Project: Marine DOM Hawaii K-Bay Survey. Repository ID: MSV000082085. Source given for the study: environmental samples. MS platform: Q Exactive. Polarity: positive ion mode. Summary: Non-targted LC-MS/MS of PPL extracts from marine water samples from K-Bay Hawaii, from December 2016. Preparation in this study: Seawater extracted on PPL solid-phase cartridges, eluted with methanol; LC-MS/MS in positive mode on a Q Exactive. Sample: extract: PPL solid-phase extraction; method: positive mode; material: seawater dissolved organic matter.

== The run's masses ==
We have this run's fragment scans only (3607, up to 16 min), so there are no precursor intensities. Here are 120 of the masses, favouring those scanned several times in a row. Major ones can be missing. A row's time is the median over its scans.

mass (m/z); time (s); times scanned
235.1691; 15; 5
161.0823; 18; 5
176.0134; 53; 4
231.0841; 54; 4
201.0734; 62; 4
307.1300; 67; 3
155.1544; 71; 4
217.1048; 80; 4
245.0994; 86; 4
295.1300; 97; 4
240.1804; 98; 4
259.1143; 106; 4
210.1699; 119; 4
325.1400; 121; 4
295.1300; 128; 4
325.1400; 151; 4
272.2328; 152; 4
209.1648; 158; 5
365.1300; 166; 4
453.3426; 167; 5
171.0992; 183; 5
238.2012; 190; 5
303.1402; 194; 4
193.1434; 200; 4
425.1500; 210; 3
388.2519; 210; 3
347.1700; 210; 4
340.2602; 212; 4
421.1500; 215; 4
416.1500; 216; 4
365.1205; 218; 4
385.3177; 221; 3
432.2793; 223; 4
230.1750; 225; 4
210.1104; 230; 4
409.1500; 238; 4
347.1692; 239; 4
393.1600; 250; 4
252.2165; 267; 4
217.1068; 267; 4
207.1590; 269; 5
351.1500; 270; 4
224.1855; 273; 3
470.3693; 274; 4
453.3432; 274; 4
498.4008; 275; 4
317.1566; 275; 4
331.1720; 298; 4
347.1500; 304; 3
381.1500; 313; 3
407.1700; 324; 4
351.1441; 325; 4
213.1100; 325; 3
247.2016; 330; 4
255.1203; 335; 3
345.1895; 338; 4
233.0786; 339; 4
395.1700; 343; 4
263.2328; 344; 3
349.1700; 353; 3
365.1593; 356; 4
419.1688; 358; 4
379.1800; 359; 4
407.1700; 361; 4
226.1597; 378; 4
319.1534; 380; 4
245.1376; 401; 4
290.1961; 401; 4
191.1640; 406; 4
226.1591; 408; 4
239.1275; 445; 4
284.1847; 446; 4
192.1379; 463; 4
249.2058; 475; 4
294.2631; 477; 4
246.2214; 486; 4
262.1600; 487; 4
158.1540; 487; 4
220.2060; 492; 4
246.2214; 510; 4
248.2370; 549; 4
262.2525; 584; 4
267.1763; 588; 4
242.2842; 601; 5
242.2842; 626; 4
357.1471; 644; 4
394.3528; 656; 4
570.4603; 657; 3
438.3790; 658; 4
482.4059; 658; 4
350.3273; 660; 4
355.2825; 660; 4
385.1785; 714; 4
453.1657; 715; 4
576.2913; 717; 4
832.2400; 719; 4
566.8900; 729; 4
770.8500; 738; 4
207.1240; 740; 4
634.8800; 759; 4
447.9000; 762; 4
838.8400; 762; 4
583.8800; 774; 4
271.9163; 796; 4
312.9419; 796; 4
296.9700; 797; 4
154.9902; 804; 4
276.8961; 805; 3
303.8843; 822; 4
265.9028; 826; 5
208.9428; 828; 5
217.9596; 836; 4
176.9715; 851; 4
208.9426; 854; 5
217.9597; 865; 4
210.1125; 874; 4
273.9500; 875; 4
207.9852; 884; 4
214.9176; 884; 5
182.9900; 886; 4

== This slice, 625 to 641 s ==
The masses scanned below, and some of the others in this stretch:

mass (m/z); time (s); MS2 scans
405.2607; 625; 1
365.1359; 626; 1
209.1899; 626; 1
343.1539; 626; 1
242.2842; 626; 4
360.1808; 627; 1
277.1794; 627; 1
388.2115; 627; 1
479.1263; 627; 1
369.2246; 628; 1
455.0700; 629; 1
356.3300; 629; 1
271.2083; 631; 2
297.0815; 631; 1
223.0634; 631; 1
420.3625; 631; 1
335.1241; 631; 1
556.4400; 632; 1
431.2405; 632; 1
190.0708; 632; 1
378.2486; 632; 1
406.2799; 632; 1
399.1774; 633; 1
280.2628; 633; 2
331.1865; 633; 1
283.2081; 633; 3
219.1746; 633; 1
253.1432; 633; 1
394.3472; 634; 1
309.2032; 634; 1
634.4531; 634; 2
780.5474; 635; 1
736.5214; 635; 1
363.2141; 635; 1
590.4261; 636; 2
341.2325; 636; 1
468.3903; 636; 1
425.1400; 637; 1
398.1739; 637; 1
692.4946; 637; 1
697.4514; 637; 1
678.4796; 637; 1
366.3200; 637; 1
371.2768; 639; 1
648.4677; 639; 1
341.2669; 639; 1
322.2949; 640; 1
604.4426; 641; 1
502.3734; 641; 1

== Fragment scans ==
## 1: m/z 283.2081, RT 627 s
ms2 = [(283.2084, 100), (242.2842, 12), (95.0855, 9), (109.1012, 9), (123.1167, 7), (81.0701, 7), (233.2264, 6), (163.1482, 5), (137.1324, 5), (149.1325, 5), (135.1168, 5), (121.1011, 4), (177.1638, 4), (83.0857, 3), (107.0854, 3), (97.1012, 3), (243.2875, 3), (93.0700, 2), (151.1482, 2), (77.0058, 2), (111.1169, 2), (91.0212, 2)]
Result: Ion formula probably C17H31OS+.
Assigned peaks:
- 77.0058 C2H5OS+
- 81.0701 C6H9+
- 83.0857 C6H11+
- 91.0212 C3H7OS+
- 93.0700 C7H9+
- 95.0855 C7H11+
- 97.1012 C7H13+
- 107.0854 C8H11+
- 109.1012 C8H13+
- 111.1169 C8H15+
- 121.1011 C9H13+
- 123.1167 C9H15+
- 135.1168 C10H15+
- 137.1324 C10H17+
- 149.1325 C11H17+
- 151.1482 C11H19+
- 163.1482 C12H19+
- 177.1638 C13H21+
- 233.2264 C17H29+
- 283.2084 C17H31OS+ precursor

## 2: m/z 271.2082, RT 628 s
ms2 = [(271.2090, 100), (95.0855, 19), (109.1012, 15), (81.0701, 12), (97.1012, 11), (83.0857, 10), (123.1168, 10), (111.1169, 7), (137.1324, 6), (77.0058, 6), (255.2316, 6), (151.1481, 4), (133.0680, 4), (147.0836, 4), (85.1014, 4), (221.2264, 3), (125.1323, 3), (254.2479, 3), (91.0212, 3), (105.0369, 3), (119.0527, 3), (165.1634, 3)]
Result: Ion C16H31OS+, likely [M+H]+ of C16H30OS; structure open.
Assigned peaks:
- 77.0058 C2H5OS+
- 81.0701 C6H9+
- 83.0857 C6H11+
- 85.1014 C6H13+
- 91.0212 C3H7OS+
- 95.0855 C7H11+
- 97.1012 C7H13+
- 105.0369 C4H9OS+
- 109.1012 C8H13+
- 111.1169 C8H15+
- 119.0527 C5H11OS+
- 123.1168 C9H15+
- 125.1323 C9H17+
- 133.0680 C6H13OS+
- 137.1324 C10H17+
- 147.0836 C7H15OS+
- 151.1481 C11H19+
- 165.1634 C12H21+
- 221.2264 C16H29+
- 271.2090 C16H31OS+ precursor

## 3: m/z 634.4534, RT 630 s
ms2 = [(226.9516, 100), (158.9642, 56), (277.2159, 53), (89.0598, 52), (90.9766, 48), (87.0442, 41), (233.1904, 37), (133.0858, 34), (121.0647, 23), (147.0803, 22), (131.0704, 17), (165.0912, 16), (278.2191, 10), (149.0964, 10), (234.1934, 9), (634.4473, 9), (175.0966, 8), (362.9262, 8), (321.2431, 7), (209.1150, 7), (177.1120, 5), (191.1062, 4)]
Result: Ion C33H64NO10+, likely [M+NH4]+ of C33H60O10; structure open.
Assigned peaks:
- 87.0442 C4H7O2+
- 89.0598 C4H9O2+
- 121.0647 C8H9O+
- 131.0704 C6H11O3+
- 133.0858 C6H13O3+
- 147.0803 C10H11O+
- 149.0964 C10H13O+
- 165.0912 C10H13O2+
- 175.0966 C8H15O4+
- 177.1120 C8H17O4+
- 233.1904 C16H25O+
- 277.2159 C18H29O2+
- 321.2431 C20H33O3+
- 634.4473 C33H64NO10+ precursor

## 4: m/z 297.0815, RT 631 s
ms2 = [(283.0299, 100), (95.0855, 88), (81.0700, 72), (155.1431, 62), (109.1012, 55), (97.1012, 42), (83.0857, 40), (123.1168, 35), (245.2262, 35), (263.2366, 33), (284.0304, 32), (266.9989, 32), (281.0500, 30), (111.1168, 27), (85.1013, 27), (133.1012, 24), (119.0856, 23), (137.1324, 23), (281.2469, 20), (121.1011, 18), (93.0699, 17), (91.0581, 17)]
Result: Fragments with one fitting formula: 95.0855 C7H11+, 93.0699 C7H9+, 85.1013 C6H13+, 83.0857 C6H11+, 81.0700 C6H9+.

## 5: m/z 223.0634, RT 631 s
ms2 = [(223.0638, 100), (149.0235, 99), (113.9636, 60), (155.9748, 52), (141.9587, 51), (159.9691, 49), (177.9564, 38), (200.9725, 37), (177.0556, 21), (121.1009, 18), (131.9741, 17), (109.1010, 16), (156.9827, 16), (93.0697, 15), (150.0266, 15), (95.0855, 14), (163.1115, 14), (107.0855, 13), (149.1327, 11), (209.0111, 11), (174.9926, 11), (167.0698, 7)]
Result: Likely inorganic or metal-containing ion. A better scan would help confirm this.

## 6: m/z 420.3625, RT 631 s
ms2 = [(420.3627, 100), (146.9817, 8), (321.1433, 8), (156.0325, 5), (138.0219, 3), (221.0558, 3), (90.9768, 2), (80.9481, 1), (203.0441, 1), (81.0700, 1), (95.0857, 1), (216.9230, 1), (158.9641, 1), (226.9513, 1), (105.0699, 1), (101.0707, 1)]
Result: Fragments with one fitting formula: 105.0699 C8H9+, 101.0707 C4H9N2O+, 95.0857 C7H11+, 81.0700 C6H9+.

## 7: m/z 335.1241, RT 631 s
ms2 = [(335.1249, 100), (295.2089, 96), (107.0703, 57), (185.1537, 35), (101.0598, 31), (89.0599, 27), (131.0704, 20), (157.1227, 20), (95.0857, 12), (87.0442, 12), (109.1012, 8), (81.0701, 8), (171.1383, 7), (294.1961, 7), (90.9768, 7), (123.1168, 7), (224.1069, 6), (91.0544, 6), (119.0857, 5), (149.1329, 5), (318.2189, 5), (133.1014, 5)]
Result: Ion formula probably C19H20NaO4+. Likely class: Benzene and substituted derivatives. Another ion of the same compound would help confirm this.
Assigned peaks:
- 81.0701 C6H9+
- 87.0442 C4H7O2+
- 91.0544 C7H7+
- 95.0857 C7H11+
- 101.0598 C5H9O2+
- 107.0703 C4H11O3+
- 109.1012 C8H13+
- 119.0857 C9H11+
- 123.1168 C9H15+
- 131.0704 C6H11O3+
- 133.1014 C10H13+
- 149.1329 C11H17+
- 335.1249 C19H20NaO4+ precursor

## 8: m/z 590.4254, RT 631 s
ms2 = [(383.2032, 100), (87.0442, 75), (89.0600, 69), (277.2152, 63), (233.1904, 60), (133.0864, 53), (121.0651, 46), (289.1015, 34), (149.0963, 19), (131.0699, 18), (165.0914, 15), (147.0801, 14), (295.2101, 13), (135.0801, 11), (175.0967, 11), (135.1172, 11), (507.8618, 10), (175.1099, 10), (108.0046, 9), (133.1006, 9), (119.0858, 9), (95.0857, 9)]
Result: Ion formula probably C31H60NO9+.
Assigned peaks:
- 87.0442 C4H7O2+
- 95.0857 C7H11+
- 119.0858 C9H11+
- 121.0651 C8H9O+
- 131.0699 C6H11O3+
- 133.1006 C10H13+
- 135.0801 C9H11O+
- 135.1172 C10H15+
- 147.0801 C10H11O+
- 149.0963 C10H13O+
- 165.0914 C10H13O2+
- 175.0967 C8H15O4+
- 233.1904 C16H25O+
- 277.2152 C18H29O2+
- 295.2101 C14H31O6+
Possible structures for C31H56O9 [M+NH4]+ (probability):
- CCCCCCCCCc1ccc(OCCOCCOCCOCCOCCOCCOCCOCCO)cc1 0.20
- none of these 0.80

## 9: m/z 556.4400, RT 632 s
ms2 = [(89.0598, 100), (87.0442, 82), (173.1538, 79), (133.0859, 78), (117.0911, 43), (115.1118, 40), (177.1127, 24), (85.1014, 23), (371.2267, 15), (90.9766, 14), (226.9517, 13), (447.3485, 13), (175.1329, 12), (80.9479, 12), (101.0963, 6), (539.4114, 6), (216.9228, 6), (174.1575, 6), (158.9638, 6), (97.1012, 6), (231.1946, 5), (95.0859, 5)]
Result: Ion C28H62NO9+, likely [M+NH4]+ of C28H58O9; structure open. Likely class: Organooxygen compounds.
Assigned peaks:
- 85.1014 C6H13+
- 87.0442 C4H7O2+
- 89.0598 C4H9O2+
- 95.0859 C7H11+
- 97.1012 C7H13+
- 101.0963 C6H13O+
- 115.1118 C7H15O+
- 117.0911 C6H13O2+
- 133.0859 C6H13O3+
- 173.1538 C10H21O2+
- 175.1329 C9H19O3+
- 177.1127 C8H17O4+
- 231.1946 C13H27O3+
- 371.2267 C16H35O9+

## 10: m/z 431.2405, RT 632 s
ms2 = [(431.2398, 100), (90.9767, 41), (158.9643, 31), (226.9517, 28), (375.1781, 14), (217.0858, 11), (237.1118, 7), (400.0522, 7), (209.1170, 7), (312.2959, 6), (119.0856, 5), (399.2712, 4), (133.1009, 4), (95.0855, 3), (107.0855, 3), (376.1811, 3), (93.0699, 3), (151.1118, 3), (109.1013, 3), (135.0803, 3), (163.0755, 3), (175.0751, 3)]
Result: Ion formula probably C23H36NaO6+. Another ion of the same compound would help confirm this.

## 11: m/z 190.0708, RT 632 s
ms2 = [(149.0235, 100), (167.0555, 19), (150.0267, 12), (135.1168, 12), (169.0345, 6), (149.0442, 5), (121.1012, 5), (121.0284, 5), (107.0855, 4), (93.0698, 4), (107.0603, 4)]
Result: Likely siloxane background ion. A better scan would help confirm this.

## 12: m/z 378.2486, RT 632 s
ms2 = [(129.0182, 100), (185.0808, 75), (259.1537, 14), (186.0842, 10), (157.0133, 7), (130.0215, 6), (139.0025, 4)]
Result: [M+NH4]+ of Tributyl citrate (C18H32O7); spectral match. C(CCC)OC(=O)CC(O)(CC(=O)OCCCC)C(=O)OCCCC. Compound class: Organic acids and derivatives / Carboxylic acids and derivatives.
Assigned peaks:
- 129.0182 C5H5O4+
- 157.0133 C6H5O5+
- 185.0808 C9H13O4+
- 259.1537 C13H23O5+

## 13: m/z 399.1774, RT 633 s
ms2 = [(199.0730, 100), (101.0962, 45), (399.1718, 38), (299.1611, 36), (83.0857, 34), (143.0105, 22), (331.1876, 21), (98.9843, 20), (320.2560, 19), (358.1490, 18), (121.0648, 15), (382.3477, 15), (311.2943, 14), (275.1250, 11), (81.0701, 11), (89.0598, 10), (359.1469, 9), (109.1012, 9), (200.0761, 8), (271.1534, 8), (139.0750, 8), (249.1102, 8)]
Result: Comes out with scan 12, and the two masses fit one molecule, C18H32O7, as [M+NH4]+ there and [M+K]+ here. From this scan alone: Fragments with one fitting formula: 109.1012 C8H13+, 89.0598 C4H9O2+, 83.0857 C6H11+, 81.0701 C6H9+. Ranked ion formulas (unconfirmed): C16H32O9P+ 0.21.

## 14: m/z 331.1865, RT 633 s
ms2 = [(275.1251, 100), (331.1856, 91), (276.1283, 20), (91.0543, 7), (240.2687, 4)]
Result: Ion formula probably C18H28NaO4+.
Assigned peaks:
- 91.0543 C7H7+
- 275.1251 C14H20NaO4+
- 331.1856 C18H28NaO4+ precursor

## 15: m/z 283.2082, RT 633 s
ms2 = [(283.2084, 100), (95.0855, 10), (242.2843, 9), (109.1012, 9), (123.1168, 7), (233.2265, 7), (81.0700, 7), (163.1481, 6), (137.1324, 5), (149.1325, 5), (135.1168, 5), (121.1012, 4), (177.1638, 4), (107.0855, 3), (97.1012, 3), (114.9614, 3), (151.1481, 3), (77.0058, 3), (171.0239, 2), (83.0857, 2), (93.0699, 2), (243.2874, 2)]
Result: Ion formula probably C17H31OS+.
Assigned peaks:
- 77.0058 C2H5OS+
- 81.0700 C6H9+
- 83.0857 C6H11+
- 93.0699 C7H9+
- 95.0855 C7H11+
- 97.1012 C7H13+
- 107.0855 C8H11+
- 109.1012 C8H13+
- 121.1012 C9H13+
- 123.1168 C9H15+
- 135.1168 C10H15+
- 137.1324 C10H17+
- 149.1325 C11H17+
- 151.1481 C11H19+
- 163.1481 C12H19+
- 177.1638 C13H21+
- 233.2265 C17H29+
- 283.2084 C17H31OS+ precursor

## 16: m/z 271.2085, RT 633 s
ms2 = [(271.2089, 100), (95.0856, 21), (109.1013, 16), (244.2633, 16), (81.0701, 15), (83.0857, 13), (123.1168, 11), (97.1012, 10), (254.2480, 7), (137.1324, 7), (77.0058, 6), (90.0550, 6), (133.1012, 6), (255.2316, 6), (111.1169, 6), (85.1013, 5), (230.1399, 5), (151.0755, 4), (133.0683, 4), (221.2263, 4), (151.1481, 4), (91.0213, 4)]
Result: Ion C16H31OS+, likely [M+H]+ of C16H30OS; structure open.
Assigned peaks:
- 77.0058 C2H5OS+
- 81.0701 C6H9+
- 83.0857 C6H11+
- 85.1013 C6H13+
- 91.0213 C3H7OS+
- 95.0856 C7H11+
- 97.1012 C7H13+
- 109.1013 C8H13+
- 111.1169 C8H15+
- 123.1168 C9H15+
- 133.0683 C6H13OS+
- 133.1012 C10H13+
- 137.1324 C10H17+
- 151.1481 C11H19+
- 221.2263 C16H29+
- 271.2089 C16H31OS+ precursor

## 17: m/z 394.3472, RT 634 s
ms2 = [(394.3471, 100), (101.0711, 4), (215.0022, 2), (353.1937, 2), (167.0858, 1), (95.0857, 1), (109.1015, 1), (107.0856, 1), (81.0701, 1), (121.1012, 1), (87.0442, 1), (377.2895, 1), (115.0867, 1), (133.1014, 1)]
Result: Ion formula probably C28H44N+. This spectrum alone may not be enough to confirm it.

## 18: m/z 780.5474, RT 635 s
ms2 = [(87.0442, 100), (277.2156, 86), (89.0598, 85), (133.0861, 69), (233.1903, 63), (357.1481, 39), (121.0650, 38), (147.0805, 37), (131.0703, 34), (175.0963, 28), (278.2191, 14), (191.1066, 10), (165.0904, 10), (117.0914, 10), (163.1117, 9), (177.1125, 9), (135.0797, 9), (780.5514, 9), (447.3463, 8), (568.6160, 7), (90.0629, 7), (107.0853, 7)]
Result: Ion C40H78NO13+, likely [M+NH4]+ of C40H74O13; structure open.
Assigned peaks:
- 87.0442 C4H7O2+
- 89.0598 C4H9O2+
- 107.0853 C8H11+
- 117.0914 C6H13O2+
- 121.0650 C8H9O+
- 131.0703 C6H11O3+
- 133.0861 C6H13O3+
- 135.0797 C9H11O+
- 147.0805 C10H11O+
- 163.1117 C11H15O+
- 165.0904 C10H13O2+
- 175.0963 C8H15O4+
- 177.1125 C8H17O4+
- 191.1066 C12H15O2+
- 233.1903 C16H25O+
- 277.2156 C18H29O2+
- 357.1481 C24H21O3+
- 780.5514 C40H78NO13+ precursor

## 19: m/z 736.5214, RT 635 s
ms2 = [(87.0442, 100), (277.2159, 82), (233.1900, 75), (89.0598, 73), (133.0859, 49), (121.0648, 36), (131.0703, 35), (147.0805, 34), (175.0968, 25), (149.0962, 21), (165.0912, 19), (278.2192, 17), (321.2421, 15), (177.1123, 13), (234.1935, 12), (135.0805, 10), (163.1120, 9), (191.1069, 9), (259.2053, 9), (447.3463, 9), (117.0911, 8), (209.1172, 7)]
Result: Ion C38H74NO12+, likely [M+NH4]+ of C38H70O12; structure open.
Assigned peaks:
- 87.0442 C4H7O2+
- 89.0598 C4H9O2+
- 117.0911 C6H13O2+
- 121.0648 C8H9O+
- 131.0703 C6H11O3+
- 133.0859 C6H13O3+
- 135.0805 C9H11O+
- 147.0805 C10H11O+
- 149.0962 C10H13O+
- 163.1120 C11H15O+
- 165.0912 C10H13O2+
- 175.0968 C8H15O4+
- 177.1123 C8H17O4+
- 191.1069 C12H15O2+
- 209.1172 C12H17O3+
- 233.1900 C16H25O+
- 259.2053 C18H27O+
- 277.2159 C18H29O2+
- 321.2421 C20H33O3+
Possible structures for C38H70O12 [M+NH4]+ (probability):
- CCCCCCCCCc1ccc(OCCOCCOCCOCCOCCOCCOCCOCCOCCOCCOCCOC)cc1 0.18
- none of these 0.82

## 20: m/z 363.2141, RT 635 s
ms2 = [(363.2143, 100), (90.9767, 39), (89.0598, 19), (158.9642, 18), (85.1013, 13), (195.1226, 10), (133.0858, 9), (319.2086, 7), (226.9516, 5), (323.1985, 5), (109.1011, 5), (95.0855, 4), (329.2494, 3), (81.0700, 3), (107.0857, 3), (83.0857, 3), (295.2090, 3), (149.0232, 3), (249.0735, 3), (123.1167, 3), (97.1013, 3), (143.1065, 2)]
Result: Fragments with one fitting formula: 123.1167 C9H15+, 109.1011 C8H13+, 107.0857 C8H11+, 97.1013 C7H13+, 95.0855 C7H11+, 89.0598 C4H9O2+, 85.1013 C6H13+, 83.0857 C6H11+, 81.0700 C6H9+. Possible markers: 89.0598 (polyethylene glycol unit).

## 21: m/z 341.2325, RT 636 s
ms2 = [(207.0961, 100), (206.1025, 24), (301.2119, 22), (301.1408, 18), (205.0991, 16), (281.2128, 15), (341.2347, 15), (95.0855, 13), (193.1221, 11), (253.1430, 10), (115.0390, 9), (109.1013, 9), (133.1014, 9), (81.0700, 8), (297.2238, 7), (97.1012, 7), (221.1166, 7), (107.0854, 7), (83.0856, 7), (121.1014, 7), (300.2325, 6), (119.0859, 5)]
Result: Mass differences fit C2H4O2 to 281.2128. Fragments with one fitting formula: 133.1014 C10H13+, 121.1014 C9H13+, 119.0859 C9H11+, 115.0390 C5H7O3+, 109.1013 C8H13+, 107.0854 C8H11+, 97.1012 C7H13+, 95.0855 C7H11+, 83.0856 C6H11+, 81.0700 C6H9+.

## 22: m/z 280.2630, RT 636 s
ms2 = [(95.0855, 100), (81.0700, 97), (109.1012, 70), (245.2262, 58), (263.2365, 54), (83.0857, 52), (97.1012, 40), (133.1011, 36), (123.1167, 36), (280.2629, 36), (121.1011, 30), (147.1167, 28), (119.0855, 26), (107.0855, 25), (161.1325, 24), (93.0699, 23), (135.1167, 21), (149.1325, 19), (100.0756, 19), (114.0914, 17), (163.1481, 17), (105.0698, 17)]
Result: Composition C18H34NO+; not identified further.
Assigned peaks:
- 81.0700 C6H9+
- 83.0857 C6H11+
- 93.0699 C7H9+
- 95.0855 C7H11+
- 97.1012 C7H13+
- 100.0756 C5H10NO+
- 105.0698 C8H9+
- 107.0855 C8H11+
- 109.1012 C8H13+
- 114.0914 C6H12NO+
- 119.0855 C9H11+
- 121.1011 C9H13+
- 123.1167 C9H15+
- 133.1011 C10H13+
- 135.1167 C10H15+
- 147.1167 C11H15+
- 149.1325 C11H17+
- 163.1481 C12H19+
- 245.2262 C18H29+
- 263.2365 C18H31O+
- 280.2629 C18H34NO+ precursor

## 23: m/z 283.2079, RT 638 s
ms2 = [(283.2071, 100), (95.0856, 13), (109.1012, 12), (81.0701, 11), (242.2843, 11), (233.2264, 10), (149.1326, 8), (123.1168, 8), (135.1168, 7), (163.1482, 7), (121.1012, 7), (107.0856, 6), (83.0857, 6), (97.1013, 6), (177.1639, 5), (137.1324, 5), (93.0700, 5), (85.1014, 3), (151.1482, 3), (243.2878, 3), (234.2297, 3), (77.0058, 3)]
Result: Ion formula probably C17H31OS+.
Assigned peaks:
- 77.0058 C2H5OS+
- 81.0701 C6H9+
- 83.0857 C6H11+
- 85.1014 C6H13+
- 93.0700 C7H9+
- 95.0856 C7H11+
- 97.1013 C7H13+
- 107.0856 C8H11+
- 109.1012 C8H13+
- 121.1012 C9H13+
- 123.1168 C9H15+
- 135.1168 C10H15+
- 137.1324 C10H17+
- 149.1326 C11H17+
- 151.1482 C11H19+
- 163.1482 C12H19+
- 177.1639 C13H21+
- 233.2264 C17H29+
- 283.2071 C17H31OS+ precursor

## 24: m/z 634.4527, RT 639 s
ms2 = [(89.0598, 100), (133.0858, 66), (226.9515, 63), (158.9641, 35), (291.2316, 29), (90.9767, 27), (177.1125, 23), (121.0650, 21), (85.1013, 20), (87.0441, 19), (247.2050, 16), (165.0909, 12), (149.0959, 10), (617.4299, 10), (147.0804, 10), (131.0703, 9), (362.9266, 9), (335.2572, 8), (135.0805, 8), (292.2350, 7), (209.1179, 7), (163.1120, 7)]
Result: Tentatively Nonoxynol-9, CCCCCCCCCc1ccc(OCCOCCOCCOCCOCCOCCOCCOCCOCCO)cc1 (C33H60O10, [M+NH4]+).
Assigned peaks:
- 85.1013 C6H13+
- 87.0441 C4H7O2+
- 89.0598 C4H9O2+
- 121.0650 C8H9O+
- 131.0703 C6H11O3+
- 133.0858 C6H13O3+
- 135.0805 C9H11O+
- 147.0804 C10H11O+
- 149.0959 C10H13O+
- 163.1120 C11H15O+
- 165.0909 C10H13O2+
- 177.1125 C8H17O4+
- 209.1179 C12H17O3+
- 247.2050 C17H27O+
- 291.2316 C19H31O2+
- 335.2572 C21H35O3+
- 617.4299 C33H61O10+
Possible structures for C33H60O10 [M+NH4]+ (probability):
- Nonoxynol-9, CCCCCCCCCc1ccc(OCCOCCOCCOCCOCCOCCOCCOCCOCCO)cc1 0.51
- CCCCCCC(C)(C)c1ccc(OCCOCCOCCOCCOCCOCCOCCOCCOCCO)cc1 0.08
- CCC(C)CC(C)(CC)c1ccc(OCCOCCOCCOCCOCCOCCOCCOCCOCCO)cc1 0.06
- CCC(C)CCC(CC)c1ccc(OCCOCCOCCOCCOCCOCCOCCOCCOCCO)cc1 0.06
- none of these 0.29

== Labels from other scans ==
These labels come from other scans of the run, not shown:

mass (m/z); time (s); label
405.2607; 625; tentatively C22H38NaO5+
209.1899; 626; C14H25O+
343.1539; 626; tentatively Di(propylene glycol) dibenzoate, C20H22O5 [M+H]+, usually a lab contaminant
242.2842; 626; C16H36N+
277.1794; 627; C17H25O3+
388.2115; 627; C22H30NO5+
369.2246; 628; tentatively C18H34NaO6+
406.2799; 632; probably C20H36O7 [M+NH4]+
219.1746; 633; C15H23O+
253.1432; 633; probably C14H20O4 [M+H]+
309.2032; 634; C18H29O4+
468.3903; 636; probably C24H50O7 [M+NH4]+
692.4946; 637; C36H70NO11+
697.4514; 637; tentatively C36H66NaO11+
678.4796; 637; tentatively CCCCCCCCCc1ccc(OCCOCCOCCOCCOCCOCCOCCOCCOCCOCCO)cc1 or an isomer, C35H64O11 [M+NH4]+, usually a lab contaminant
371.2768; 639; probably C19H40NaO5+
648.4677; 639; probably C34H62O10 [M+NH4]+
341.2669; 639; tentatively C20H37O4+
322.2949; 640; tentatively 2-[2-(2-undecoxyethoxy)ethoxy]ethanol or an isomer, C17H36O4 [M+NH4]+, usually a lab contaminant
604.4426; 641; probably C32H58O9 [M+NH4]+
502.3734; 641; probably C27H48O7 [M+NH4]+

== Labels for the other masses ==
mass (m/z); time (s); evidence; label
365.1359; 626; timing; probably [M+Na]+ of the molecule that gives 343.1539 (tentatively Di(propylene glycol) dibenzoate), usually a lab contaminant
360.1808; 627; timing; probably [M+NH4]+ of the molecule that gives 343.1539 (tentatively Di(propylene glycol) dibenzoate), usually a lab contaminant
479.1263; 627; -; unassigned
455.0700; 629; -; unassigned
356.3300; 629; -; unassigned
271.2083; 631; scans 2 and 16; probably C16H30OS [M+H]+
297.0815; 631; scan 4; unassigned
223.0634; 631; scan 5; probably an inorganic or metal-containing ion
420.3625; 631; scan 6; unassigned
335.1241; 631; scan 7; tentatively C19H20NaO4+
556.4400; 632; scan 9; probably C28H58O9 [M+NH4]+
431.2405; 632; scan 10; tentatively C23H36NaO6+
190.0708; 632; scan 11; probably a siloxane background ion
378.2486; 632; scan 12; putatively Tributyl citrate, C18H32O7 [M+NH4]+, usually a lab contaminant
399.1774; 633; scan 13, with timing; probably [M+K]+ of the molecule that gives 378.2486 (putatively Tributyl citrate), usually a lab contaminant
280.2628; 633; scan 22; C18H34NO+
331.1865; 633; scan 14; tentatively C18H28NaO4+
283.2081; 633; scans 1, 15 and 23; tentatively C17H31OS+
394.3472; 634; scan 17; tentatively C28H44N+
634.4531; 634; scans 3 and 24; tentatively Nonoxynol-9, C33H60O10 [M+NH4]+, usually a lab contaminant
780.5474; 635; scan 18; probably C40H74O13 [M+NH4]+
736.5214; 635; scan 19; probably C38H70O12 [M+NH4]+
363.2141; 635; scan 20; unassigned
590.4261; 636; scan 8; tentatively C31H60NO9+
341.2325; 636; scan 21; unassigned
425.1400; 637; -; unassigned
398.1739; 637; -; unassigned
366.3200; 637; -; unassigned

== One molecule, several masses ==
- At 626 s, 3 masses probably come from one molecule, tentatively Di(propylene glycol) dibenzoate (C20H22O5), usually a lab contaminant: 343.1539 [M+H]+, 365.1359 [M+Na]+ and 360.1808 [M+NH4]+.
- At 632 s, 2 masses probably come from one molecule, putatively Tributyl citrate (C18H32O7), usually a lab contaminant: 378.2486 [M+NH4]+ and 399.1774 [M+K]+.